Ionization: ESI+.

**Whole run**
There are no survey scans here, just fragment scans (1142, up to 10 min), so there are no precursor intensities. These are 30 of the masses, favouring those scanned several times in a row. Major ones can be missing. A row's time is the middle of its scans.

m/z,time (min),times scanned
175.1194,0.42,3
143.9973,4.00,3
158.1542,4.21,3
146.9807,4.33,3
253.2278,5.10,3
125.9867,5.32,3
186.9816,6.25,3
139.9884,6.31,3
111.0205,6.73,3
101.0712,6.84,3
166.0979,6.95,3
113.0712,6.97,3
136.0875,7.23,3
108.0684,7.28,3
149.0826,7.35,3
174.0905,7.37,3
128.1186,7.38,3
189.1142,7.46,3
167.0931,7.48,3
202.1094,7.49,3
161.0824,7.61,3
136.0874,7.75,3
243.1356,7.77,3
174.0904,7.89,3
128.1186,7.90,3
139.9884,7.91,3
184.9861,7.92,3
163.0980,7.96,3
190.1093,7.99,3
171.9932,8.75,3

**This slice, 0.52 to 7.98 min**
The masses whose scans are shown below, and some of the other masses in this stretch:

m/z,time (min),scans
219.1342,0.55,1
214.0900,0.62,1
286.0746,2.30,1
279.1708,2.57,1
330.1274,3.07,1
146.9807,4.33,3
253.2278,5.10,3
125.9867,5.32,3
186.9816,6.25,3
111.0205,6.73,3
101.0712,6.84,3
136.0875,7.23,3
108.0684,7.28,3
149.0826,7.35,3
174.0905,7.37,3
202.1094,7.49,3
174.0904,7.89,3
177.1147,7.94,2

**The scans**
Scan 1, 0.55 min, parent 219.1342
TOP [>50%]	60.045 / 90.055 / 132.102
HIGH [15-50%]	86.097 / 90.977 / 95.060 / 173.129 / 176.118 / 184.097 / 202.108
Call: C9H19N2O4+; most likely C9H18N2O4 as [M+H]+. No structure assigned. Likely class: Carboxylic acids and derivatives.
Fragment ions:
- 60.045 C2H6NO+
- 86.097 C5H12N+
- 90.055 C3H8NO2+
- 95.060 C5H7N2+
- 132.102 C6H14NO2+
- 173.129 C8H17N2O2+
- 184.097 C9H14NO3+
- 202.108 C9H16NO4+
Possible structures for C9H18N2O4 [M+H]+ (probability):
- Serylleucine, CC(C)CC(NC(=O)C(N)CO)C(=O)O, p=0.06
- Ser-Ile, CCC(C)C(NC(=O)C(N)CO)C(=O)O, p=0.04
- none of these, p=0.90

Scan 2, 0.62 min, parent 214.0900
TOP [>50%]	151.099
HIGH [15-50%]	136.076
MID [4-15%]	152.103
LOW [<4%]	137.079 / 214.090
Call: C10H16NO2S+; most likely C10H15NO2S as [M+H]+. No structure assigned. Likely class: Pyridines and derivatives.
Fragment ions:
- 136.076 C8H10NO+
- 151.099 C9H13NO+•
- 214.090 C10H16NO2S+ (precursor)
Possible structures for C10H15NO2S [M+H]+ (probability):
- 4-methoxy-3,5-dimethyl-2-(methylsulfinylmethyl)pyridine, COc1c(C)cnc(CS(C)=O)c1C, p=0.15
- none of these, p=0.85

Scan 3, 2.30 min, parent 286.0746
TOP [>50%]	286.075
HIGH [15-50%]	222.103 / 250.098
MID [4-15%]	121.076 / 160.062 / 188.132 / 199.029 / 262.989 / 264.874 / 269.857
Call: C15H13ClN3O+; most likely C15H12ClN3O as [M+H]+. No structure assigned.
Fragment ions:
- 121.076 C7H9N2+
- 222.103 C14H12N3+
- 250.098 C15H12N3O+
- 286.075 C15H13ClN3O+ (precursor)
Possible structures for C15H12ClN3O [M+H]+ (probability):
- 7-Aminoclonazepam, Nc1ccc2c(c1)C(c1ccccc1Cl)=NCC(=O)N2, p=0.32
- none of these, p=0.68

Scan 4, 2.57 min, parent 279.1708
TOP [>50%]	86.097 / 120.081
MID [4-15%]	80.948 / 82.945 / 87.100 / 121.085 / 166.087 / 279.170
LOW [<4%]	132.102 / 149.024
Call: [M+H]+ of C15H22N2O3. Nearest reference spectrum H-Leu-Phe-OH, CC(C)CC(N)C(=O)NC(Cc1ccccc1)C(=O)O; the fit is partial, so an isomer is as likely. (Carboxylic acids and derivatives).
Fragment ions:
- 86.097 C5H12N+
- 120.081 C8H10N+
- 132.102 C6H14NO2+
- 149.024 C8H5O3+
- 166.087 C9H12NO2+
- 279.170 C15H23N2O3+ (precursor)

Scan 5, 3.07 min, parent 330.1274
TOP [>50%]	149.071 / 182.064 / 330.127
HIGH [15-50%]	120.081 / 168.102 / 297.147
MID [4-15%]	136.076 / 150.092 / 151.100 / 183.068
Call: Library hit: Ufiprazole; C17H19N3O2S; [M+H]+; COc1ccc2nc(SCc3ncc(C)c(OC)c3C)[nH]c2c1. Class: Organoheterocyclic compounds / Benzimidazoles.
Fragment ions:
- 120.081 C8H10N+
- 136.076 C8H10NO+ from *c1ncc(C)c(OC)c1C
- 149.071 C8H9N2O+ from *c1nc2ccc(OC)cc2[nH]1
- 150.092 C9H12NO+ from *Cc1ncc(C)c(OC)c1C
- 151.100 C9H13NO+•
- 168.102 C9H14NO2+
- 182.064 C9H12NOS+ from *SCc1ncc(C)c(OC)c1C
- 297.147 C17H19N3O2+•
- 330.127 C17H20N3O2S+ (precursor)

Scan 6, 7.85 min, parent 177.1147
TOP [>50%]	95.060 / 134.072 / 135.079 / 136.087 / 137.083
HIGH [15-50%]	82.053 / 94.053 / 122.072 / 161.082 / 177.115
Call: Ion formula C9H13N4+; adduct and structure open.
Fragment ions:
- 94.053 C5H6N2+•
- 95.060 C5H7N2+
- 122.072 C6H8N3+
- 134.072 C7H8N3+
- 135.079 C7H9N3+•
- 136.087 C7H10N3+
- 137.083 C6H9N4+
- 161.082 C8H9N4+
- 177.115 C9H13N4+ (precursor)

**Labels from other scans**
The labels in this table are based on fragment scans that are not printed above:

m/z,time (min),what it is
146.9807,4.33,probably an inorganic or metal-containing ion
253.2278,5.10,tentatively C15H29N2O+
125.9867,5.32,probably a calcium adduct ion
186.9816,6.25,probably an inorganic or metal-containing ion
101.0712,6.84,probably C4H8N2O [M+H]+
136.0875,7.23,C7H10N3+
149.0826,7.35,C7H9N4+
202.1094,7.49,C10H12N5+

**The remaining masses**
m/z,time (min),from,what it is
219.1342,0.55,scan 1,probably C9H18N2O4 [M+H]+
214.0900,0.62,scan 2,probably C10H15NO2S [M+H]+
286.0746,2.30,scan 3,probably C15H12ClN3O [M+H]+
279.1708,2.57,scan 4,"tentatively H-Leu-Phe-OH or an isomer, C15H22N2O3 [M+H]+"
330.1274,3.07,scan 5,"putatively Ufiprazole, C17H19N3O2S [M+H]+"
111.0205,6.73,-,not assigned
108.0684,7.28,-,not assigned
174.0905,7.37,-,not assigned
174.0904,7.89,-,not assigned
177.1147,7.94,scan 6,C9H13N4+